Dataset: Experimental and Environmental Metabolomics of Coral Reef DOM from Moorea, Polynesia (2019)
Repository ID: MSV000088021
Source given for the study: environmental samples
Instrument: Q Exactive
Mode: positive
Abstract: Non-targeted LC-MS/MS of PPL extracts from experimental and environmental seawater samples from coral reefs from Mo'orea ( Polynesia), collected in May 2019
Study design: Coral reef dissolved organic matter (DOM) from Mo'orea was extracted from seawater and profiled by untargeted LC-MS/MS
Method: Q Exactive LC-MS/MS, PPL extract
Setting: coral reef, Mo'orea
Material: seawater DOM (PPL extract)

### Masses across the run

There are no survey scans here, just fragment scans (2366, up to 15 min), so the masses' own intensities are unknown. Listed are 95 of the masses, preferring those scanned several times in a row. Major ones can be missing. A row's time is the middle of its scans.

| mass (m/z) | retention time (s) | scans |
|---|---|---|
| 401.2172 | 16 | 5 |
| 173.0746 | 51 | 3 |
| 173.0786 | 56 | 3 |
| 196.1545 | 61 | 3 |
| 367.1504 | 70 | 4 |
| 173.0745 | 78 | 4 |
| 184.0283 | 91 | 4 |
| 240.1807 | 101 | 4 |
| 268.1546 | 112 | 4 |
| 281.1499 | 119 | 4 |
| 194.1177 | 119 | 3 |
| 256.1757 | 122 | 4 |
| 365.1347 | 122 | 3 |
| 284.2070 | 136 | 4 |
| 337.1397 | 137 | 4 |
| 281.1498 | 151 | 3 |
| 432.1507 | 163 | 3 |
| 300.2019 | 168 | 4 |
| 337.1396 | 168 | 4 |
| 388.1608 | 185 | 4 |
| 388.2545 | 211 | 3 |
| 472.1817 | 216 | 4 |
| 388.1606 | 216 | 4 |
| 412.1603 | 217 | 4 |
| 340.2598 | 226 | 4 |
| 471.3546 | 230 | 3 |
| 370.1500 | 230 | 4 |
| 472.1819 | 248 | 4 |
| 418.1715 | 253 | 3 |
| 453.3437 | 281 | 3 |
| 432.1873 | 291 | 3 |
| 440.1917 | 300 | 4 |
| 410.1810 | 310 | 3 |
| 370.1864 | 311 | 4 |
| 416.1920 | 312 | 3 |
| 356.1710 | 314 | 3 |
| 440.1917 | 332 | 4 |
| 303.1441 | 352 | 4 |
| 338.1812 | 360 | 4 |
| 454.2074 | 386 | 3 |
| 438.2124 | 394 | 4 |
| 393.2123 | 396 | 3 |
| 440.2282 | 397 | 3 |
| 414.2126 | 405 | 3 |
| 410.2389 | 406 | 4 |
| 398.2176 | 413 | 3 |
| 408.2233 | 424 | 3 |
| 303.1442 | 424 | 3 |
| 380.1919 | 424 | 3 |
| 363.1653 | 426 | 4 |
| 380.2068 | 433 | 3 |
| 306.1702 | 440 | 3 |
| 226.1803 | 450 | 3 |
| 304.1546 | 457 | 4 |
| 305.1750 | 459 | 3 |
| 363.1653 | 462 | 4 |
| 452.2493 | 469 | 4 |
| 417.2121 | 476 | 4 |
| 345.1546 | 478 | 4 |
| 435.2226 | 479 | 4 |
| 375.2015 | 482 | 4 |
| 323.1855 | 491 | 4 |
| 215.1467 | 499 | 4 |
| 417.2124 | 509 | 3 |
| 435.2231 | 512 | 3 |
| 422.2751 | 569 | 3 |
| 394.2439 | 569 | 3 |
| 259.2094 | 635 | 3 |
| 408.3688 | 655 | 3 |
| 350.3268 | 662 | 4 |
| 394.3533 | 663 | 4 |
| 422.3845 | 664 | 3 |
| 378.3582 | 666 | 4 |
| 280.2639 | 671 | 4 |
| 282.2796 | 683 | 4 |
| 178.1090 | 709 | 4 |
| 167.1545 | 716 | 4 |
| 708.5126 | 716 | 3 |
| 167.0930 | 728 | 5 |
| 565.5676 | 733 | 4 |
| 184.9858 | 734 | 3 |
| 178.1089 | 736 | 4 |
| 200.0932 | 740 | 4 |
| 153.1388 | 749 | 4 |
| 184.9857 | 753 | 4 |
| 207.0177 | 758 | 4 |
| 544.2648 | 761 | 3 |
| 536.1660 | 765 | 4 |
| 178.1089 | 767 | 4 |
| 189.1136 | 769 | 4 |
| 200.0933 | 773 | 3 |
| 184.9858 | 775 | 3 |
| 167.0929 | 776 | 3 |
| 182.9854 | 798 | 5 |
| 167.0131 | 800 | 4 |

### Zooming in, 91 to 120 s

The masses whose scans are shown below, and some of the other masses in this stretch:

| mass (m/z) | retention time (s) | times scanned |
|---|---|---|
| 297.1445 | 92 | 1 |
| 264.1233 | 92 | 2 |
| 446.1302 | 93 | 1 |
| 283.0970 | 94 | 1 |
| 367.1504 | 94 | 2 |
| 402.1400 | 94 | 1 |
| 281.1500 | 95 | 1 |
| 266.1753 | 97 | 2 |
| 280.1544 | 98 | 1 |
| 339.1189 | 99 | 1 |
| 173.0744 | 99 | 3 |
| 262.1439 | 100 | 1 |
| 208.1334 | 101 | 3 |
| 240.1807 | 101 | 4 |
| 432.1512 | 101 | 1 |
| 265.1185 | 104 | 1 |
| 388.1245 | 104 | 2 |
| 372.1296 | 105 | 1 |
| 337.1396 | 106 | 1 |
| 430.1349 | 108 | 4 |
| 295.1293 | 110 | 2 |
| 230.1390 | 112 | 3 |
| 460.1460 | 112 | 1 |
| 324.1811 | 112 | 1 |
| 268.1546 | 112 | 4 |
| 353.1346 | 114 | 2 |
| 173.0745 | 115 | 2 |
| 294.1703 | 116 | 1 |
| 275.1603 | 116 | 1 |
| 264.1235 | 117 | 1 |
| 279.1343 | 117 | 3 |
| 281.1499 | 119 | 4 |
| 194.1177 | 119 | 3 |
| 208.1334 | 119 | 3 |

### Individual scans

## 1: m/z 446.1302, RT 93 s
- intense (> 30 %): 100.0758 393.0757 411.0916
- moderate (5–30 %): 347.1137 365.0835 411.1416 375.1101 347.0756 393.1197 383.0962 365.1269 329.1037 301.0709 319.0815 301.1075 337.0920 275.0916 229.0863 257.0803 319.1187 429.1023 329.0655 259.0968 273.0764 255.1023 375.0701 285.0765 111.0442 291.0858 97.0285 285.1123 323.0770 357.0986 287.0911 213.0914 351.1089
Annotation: Tentative composition C18H24NO12+.
Peaks:
  429.1023: C18H21O12+ (NH3 lost)
  411.0916: C18H19O11+ (H2O + NH3 lost)
  351.1089: C17H19O8+ (CH5NO4 lost)
  347.0756: C17H15O8+
  337.0920: C16H17O8+
  329.0655: C17H13O7+
  323.0770: C15H15O8+
  319.1187: C17H19O6+
  319.0815: C16H15O7+
  301.1075: C17H17O5+
  301.0709: C16H13O6+
  291.0858: C15H15O6+
  287.0911: C16H15O5+
  285.1123: C17H17O4+
  285.0765: C16H13O5+
  275.0916: C15H15O5+
  273.0764: C15H13O5+
  259.0968: C15H15O4+
  257.0803: C15H13O4+
  255.1023: C16H15O3+
  229.0863: C14H13O3+
  213.0914: C14H13O2+
  111.0442: C6H7O2+
  97.0285: C5H5O2+

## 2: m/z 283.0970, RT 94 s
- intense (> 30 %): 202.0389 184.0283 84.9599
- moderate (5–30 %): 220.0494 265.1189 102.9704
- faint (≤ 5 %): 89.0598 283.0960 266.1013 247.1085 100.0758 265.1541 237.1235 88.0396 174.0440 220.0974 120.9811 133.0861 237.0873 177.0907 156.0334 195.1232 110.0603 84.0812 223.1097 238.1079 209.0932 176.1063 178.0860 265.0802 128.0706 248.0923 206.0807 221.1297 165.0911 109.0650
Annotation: Probably not a sample metabolite as such: calcium adduct ion, CaC11H19N2O4+.

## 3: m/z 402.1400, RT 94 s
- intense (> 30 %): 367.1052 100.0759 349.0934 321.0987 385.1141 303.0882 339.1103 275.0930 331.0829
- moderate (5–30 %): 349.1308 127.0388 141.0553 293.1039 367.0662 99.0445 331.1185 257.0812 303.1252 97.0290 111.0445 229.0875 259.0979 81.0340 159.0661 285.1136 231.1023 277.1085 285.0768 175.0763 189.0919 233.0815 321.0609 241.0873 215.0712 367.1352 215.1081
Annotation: Composition C17H24NO10+; not identified further.

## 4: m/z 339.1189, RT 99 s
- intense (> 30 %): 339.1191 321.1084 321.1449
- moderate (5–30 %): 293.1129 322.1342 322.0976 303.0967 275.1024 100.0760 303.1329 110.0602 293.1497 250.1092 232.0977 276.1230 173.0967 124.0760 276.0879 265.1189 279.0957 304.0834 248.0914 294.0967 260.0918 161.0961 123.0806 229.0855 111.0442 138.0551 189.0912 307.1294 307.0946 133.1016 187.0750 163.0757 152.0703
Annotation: C15H19N2O7+; most likely C15H18N2O7 as [M+H]+. No structure assigned.
Peaks:
  339.1191: precursor
  321.1084: C15H17N2O6+ (H2O lost)
  294.0967: C14H16NO6+ (CH3NO lost)
  293.1129: C14H17N2O5+ (CH2O2 lost)
  276.0879: C14H14NO5+ (CH5NO2 lost)
  275.1024: C14H15N2O4+ (CH2O2 + H2O lost)
  265.1189: C13H17N2O4+ (C2H2O3 lost)
  260.0918: C14H14NO4+ (CH5NO3 lost)
  248.0914: C13H14NO4+ (C2H5NO3 lost)
  232.0977: C13H14NO3+
  229.0855: C14H13O3+
  189.0912: C12H13O2+
  187.0750: C12H11O2+
  173.0967: C12H13O+
  163.0757: C10H11O2+
  161.0961: C11H13O+
  152.0703: C8H10NO2+
  138.0551: C7H8NO2+
  133.1016: C10H13+
  124.0760: C7H10NO+
  123.0806: C8H11O+
  111.0442: C6H7O2+
  110.0602: C6H8NO+
  100.0760: C5H10NO+

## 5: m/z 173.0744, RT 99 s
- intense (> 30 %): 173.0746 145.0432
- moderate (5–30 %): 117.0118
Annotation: C7H13N2OS+; most likely C7H12N2OS as [M+H]+. No structure assigned.
Peaks:
  173.0746: precursor
  145.0432: C5H9N2OS+ (C2H4 lost)
  117.0118: C3H5N2OS+ (C4H8 lost)

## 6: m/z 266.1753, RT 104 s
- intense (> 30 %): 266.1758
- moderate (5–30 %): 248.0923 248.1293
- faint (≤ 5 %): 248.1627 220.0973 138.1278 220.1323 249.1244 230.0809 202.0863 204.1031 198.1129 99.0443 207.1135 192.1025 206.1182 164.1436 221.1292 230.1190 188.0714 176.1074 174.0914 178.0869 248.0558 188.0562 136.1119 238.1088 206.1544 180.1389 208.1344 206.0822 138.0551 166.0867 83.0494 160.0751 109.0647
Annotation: Composition C15H24NO3+; not identified further. This scan alone may not settle the call.

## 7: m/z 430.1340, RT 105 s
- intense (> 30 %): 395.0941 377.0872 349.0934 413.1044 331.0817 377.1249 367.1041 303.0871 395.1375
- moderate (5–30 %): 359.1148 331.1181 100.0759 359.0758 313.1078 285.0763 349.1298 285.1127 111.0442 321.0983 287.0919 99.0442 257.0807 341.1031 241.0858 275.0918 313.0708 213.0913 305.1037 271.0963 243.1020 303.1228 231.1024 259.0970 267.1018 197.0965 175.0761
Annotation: Composition C18H24NO11+; not identified further.
Peaks:
  377.0872: C18H17O9+ (2 H2O + NH3 lost)
  367.1041: C17H19O9+ (CH5NO2 lost)
  359.0758: C18H15O8+
  349.0934: C17H17O8+
  331.0817: C17H15O7+
  321.0983: C16H17O7+
  313.0708: C17H13O6+
  303.1228: C17H19O5+
  303.0871: C16H15O6+
  287.0919: C16H15O5+
  285.1127: C17H17O4+
  285.0763: C16H13O5+
  275.0918: C15H15O5+
  271.0963: C16H15O4+
  267.1018: C17H15O3+
  259.0970: C15H15O4+
  257.0807: C15H13O4+
  243.1020: C15H15O3+
  241.0858: C15H13O3+
  231.1024: C14H15O3+
  213.0913: C14H13O2+
  197.0965: C14H13O+
  175.0761: C11H11O2+
  111.0442: C6H7O2+
  99.0442: C5H7O2+

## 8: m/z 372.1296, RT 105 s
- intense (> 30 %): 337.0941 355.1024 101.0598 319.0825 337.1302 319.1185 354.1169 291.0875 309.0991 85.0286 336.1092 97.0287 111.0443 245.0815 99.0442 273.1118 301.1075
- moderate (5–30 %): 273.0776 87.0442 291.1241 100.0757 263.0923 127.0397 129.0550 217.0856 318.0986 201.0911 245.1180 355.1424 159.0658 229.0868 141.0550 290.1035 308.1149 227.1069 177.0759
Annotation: Composition C16H22NO9+; not identified further.
Peaks:
  355.1024: C16H19O9+ (NH3 lost)
  336.1092: C16H18NO7+ (2 H2O lost)
  319.0825: C16H15O7+ (2 H2O + NH3 lost)
  318.0986: C16H16NO6+ (3 H2O lost)
  291.0875: C15H15O6+
  290.1035: C15H16NO5+
  263.0923: C14H15O5+
  245.1180: C15H17O3+
  245.0815: C14H13O4+
  229.0868: C14H13O3+
  227.1069: C15H15O2+
  217.0856: C13H13O3+
  201.0911: C13H13O2+
  177.0759: C7H13O5+
  159.0658: C7H11O4+
  141.0550: C7H9O3+
  129.0550: C6H9O3+
  127.0397: C6H7O3+
  111.0443: C6H7O2+
  101.0598: C5H9O2+
  99.0442: C5H7O2+
  97.0287: C5H5O2+
  87.0442: C4H7O2+
  85.0286: C4H5O2+

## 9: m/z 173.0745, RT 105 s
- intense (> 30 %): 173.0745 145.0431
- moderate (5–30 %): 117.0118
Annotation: C7H13N2OS+; most likely C7H12N2OS as [M+H]+. No structure assigned.
Peaks:
  173.0745: precursor
  145.0431: C5H9N2OS+ (C2H4 lost)
  117.0118: C3H5N2OS+ (C4H8 lost)

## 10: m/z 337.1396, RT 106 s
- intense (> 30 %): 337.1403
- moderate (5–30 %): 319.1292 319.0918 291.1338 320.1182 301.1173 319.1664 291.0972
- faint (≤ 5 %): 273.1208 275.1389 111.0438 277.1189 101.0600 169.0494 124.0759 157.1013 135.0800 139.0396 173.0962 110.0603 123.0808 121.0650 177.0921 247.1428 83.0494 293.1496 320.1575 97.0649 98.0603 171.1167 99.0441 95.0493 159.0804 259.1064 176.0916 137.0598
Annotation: C16H21N2O6+; most likely C16H20N2O6 as [M+H]+. No structure assigned.
Peaks:
  337.1403: precursor
  319.1292: C16H19N2O5+ (H2O lost)
  293.1496: C15H21N2O4+ (CO2 lost)
  291.1338: C15H19N2O4+ (CH2O2 lost)
  291.0972: C14H15N2O5+ (C2H6O lost)
  277.1189: C14H17N2O4+ (C2H4O2 lost)
  275.1389: C15H19N2O3+ (CH2O3 lost)
  273.1208: C12H19NO6+•
  177.0921: C11H13O2+
  176.0916: C7H14NO4+
  173.0962: C12H13O+
  171.1167: C13H15+
  169.0494: C8H9O4+
  159.0804: C11H11O+
  157.1013: C12H13+
  139.0396: C7H7O3+
  137.0598: C8H9O2+
  135.0800: C9H11O+
  124.0759: C7H10NO+
  123.0808: C8H11O+
  121.0650: C8H9O+
  111.0438: C6H7O2+
  110.0603: C6H8NO+
  101.0600: C5H9O2+
  99.0441: C5H7O2+
  98.0603: C5H8NO+
  97.0649: C6H9O+
  95.0493: C6H7O+
  83.0494: C5H7O+

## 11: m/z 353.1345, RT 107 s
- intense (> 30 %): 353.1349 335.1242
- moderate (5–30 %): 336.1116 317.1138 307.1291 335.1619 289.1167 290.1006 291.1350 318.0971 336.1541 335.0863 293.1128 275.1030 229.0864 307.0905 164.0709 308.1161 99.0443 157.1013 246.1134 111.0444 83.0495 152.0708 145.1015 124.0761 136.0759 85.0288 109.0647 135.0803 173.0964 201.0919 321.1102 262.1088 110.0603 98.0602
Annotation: Tentative composition C16H21N2O7+.
Peaks:
  353.1349: precursor
  335.1242: C16H19N2O6+ (H2O lost)
  318.0971: C16H16NO6+ (H2O + NH3 lost)
  317.1138: C16H17N2O5+ (2 H2O lost)
  307.1291: C15H19N2O5+ (CH2O2 lost)
  293.1128: C14H17N2O5+ (C2H4O2 lost)
  291.1350: C15H19N2O4+ (CH2O3 lost)
  289.1167: C12H19NO7+•
  275.1030: C14H15N2O4+ (C2H6O3 lost)
  246.1134: C14H16NO3+
  229.0864: C14H13O3+
  201.0919: C13H13O2+
  173.0964: C12H13O+
  164.0709: C9H10NO2+
  157.1013: C12H13+
  152.0708: C8H10NO2+
  145.1015: C11H13+
  136.0759: C8H10NO+
  135.0803: C9H11O+
  124.0761: C7H10NO+
  111.0444: C6H7O2+
  110.0603: C6H8NO+
  109.0647: C7H9O+
  99.0443: C5H7O2+
  98.0602: C5H8NO+
  85.0288: C4H5O2+
  83.0495: C5H7O+

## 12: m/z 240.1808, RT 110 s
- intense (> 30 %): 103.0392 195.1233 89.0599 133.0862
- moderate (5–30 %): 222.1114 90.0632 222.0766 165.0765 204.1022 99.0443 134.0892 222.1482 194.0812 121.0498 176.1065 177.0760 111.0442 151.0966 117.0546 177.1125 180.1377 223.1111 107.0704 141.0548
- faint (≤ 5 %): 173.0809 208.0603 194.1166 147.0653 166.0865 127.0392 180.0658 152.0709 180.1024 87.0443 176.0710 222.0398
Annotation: C10H26NO5+; most likely C10H22O5 as [M+NH4]+. No structure assigned.
Peaks:
  195.1233: C8H19O5+ (C2H7N lost)
  177.1125: C8H17O4+
  151.0966: C6H15O4+ (C4H11NO lost)
  121.0498: C4H9O4+
  117.0546: C5H9O3+
  111.0442: C6H7O2+
  107.0704: C4H11O3+
  103.0392: C4H7O3+
  99.0443: C5H7O2+
  89.0599: C4H9O2+

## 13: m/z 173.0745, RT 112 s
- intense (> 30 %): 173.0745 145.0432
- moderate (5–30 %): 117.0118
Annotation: C7H13N2OS+; most likely C7H12N2OS as [M+H]+. No structure assigned.
Peaks:
  173.0745: precursor
  145.0432: C5H9N2OS+ (C2H4 lost)
  117.0118: C3H5N2OS+ (C4H8 lost)

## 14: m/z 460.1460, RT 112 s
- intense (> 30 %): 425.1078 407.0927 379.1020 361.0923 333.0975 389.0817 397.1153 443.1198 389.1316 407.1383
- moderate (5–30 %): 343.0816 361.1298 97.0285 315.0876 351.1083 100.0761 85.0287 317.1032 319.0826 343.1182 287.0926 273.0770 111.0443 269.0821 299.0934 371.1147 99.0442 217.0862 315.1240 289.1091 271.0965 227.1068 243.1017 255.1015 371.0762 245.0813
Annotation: Composition C19H26NO12+; not identified further. This scan alone may not settle the call.
Peaks:
  443.1198: C19H23O12+ (NH3 lost)
  425.1078: C19H21O11+ (H2O + NH3 lost)
  389.1316: C16H23NO10+•
  379.1020: C18H19O9+
  371.0762: C19H15O8+
  361.0923: C18H17O8+
  351.1083: C17H19O8+
  343.0816: C18H15O7+
  333.0975: C17H17O7+
  319.0826: C16H15O7+
  317.1032: C17H17O6+
  315.1240: C18H19O5+
  315.0876: C17H15O6+
  287.0926: C16H15O5+
  271.0965: C16H15O4+
  269.0821: C16H13O4+
  255.1015: C16H15O3+
  245.0813: C14H13O4+
  243.1017: C15H15O3+
  227.1068: C15H15O2+
  217.0862: C13H13O3+
  111.0443: C6H7O2+
  99.0442: C5H7O2+
  97.0285: C5H5O2+
  85.0287: C4H5O2+

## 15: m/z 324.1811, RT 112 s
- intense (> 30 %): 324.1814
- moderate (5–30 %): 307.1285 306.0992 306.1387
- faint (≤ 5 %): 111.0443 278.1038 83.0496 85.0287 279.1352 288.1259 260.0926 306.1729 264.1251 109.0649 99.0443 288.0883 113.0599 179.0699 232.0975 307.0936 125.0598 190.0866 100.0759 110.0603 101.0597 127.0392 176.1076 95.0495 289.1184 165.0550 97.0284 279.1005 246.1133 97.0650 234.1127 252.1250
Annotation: Tentative composition C17H26NO5+. This scan alone may not settle the call.

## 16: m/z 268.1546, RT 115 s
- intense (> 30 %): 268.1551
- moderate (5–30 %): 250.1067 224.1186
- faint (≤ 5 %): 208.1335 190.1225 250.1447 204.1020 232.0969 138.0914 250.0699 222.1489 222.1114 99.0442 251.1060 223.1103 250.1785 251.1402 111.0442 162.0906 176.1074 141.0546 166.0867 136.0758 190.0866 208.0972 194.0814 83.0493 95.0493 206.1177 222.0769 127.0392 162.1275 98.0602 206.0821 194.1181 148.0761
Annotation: Composition C14H22NO4+; not identified further.
Peaks:
  268.1551: precursor
  250.1447: C14H20NO3+ (H2O lost)
  222.1489: C13H20NO2+ (CH2O2 lost)
  208.1335: C12H18NO2+ (C2H4O2 lost)
  208.0972: C11H14NO3+ (C3H8O lost)
  206.1177: C12H16NO2+ (C2H6O2 lost)
  206.0821: C11H12NO3+
  204.1020: C12H14NO2+
  194.1181: C11H16NO2+ (C3H6O2 lost)
  194.0814: C10H12NO3+ (C4H10O lost)
  190.1225: C12H16NO+ (C2H6O3 lost)
  190.0866: C11H12NO2+
  176.1074: C11H14NO+ (C3H8O3 lost)
  166.0867: C9H12NO2+
  162.1275: C11H16N+
  162.0906: C10H12NO+
  148.0761: C9H10NO+
  141.0546: C7H9O3+
  138.0914: C8H12NO+
  136.0758: C8H10NO+
  127.0392: C6H7O3+
  111.0442: C6H7O2+
  99.0442: C5H7O2+
  98.0602: C5H8NO+
  95.0493: C6H7O+
  83.0493: C5H7O+

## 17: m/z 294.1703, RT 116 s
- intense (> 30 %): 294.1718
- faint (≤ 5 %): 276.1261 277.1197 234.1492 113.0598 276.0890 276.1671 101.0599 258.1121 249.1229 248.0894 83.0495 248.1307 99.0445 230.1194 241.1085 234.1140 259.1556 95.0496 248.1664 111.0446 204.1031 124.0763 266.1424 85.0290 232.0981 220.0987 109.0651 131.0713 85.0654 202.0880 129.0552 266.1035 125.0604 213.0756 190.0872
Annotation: Composition C16H24NO4+; not identified further. This scan alone may not settle the call.

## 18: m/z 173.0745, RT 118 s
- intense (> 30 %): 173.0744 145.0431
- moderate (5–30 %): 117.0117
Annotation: C7H13N2OS+; most likely C7H12N2OS as [M+H]+. No structure assigned.
Peaks:
  173.0744: precursor
  145.0431: C5H9N2OS+ (C2H4 lost)
  117.0117: C3H5N2OS+ (C4H8 lost)

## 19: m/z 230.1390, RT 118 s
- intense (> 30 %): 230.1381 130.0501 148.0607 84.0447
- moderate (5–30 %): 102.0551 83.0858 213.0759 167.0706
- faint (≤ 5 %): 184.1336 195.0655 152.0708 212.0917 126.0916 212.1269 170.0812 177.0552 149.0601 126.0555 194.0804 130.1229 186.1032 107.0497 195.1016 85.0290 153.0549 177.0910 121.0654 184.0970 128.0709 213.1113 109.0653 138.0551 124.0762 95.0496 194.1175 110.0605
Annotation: Likely 2-(cyclohexylamino)pentanedioic acid, O=C(O)CCC(NC1CCCCC1)C(=O)O (C11H19NO4, [M+H]+). Class: Carboxylic acids and derivatives.
Possible structures for C11H19NO4 [M+H]+ (probability):
  0.73 2-(cyclohexylamino)pentanedioic acid, O=C(O)CCC(NC1CCCCC1)C(=O)O
  0.27 not listed
Peaks:
  230.1381: precursor
  184.1336: C10H18NO2+ (CH2O2 lost)
  167.0706: C9H11O3+
  152.0708: C8H10NO2+
  148.0607: C5H10NO4+ from *NC(CCC(=O)O)C(=O)O
  130.0501: C5H8NO3+
  126.0916: C7H12NO+
  102.0551: C4H8NO2+
  84.0447: C4H6NO+
  83.0858: C6H11+ from *C1CCCCC1

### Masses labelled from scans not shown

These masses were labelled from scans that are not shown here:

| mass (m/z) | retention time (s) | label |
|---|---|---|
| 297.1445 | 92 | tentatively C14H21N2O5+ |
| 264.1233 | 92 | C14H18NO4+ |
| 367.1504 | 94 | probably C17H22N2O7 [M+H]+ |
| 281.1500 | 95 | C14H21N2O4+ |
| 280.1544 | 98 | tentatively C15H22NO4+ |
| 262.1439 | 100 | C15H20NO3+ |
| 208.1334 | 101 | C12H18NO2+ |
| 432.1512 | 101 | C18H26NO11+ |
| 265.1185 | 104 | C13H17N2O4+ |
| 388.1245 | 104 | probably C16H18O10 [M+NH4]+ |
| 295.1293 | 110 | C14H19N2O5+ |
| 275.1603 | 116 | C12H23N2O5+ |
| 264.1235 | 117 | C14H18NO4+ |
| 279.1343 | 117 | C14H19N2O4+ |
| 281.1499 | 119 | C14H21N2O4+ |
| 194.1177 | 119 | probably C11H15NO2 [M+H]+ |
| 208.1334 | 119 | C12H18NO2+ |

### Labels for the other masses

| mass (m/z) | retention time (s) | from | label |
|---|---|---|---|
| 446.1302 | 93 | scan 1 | tentatively C18H24NO12+ |
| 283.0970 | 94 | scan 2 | probably a calcium adduct ion |
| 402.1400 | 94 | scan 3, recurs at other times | probably C17H24NO10+ (perhaps background, or a peak's tail) |
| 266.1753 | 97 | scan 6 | probably C15H24NO3+ |
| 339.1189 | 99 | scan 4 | probably C15H18N2O7 [M+H]+ |
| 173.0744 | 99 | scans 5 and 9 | probably C7H12N2OS [M+H]+ |
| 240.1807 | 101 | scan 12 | probably C10H22O5 [M+NH4]+ |
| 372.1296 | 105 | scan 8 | C16H22NO9+ |
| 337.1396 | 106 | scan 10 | probably C16H20N2O6 [M+H]+ |
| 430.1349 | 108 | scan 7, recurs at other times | C18H24NO11+ (perhaps background, or a peak's tail) |
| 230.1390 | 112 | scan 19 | likely 2-(cyclohexylamino)pentanedioic acid, C11H19NO4 [M+H]+ |
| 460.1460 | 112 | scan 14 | probably C19H26NO12+ |
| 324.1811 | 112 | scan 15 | tentatively C17H26NO5+ |
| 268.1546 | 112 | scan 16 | C14H22NO4+ |
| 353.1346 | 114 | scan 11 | tentatively C16H21N2O7+ |
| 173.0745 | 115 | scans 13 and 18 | probably C7H12N2OS [M+H]+ |
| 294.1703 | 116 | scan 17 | probably C16H24NO4+ |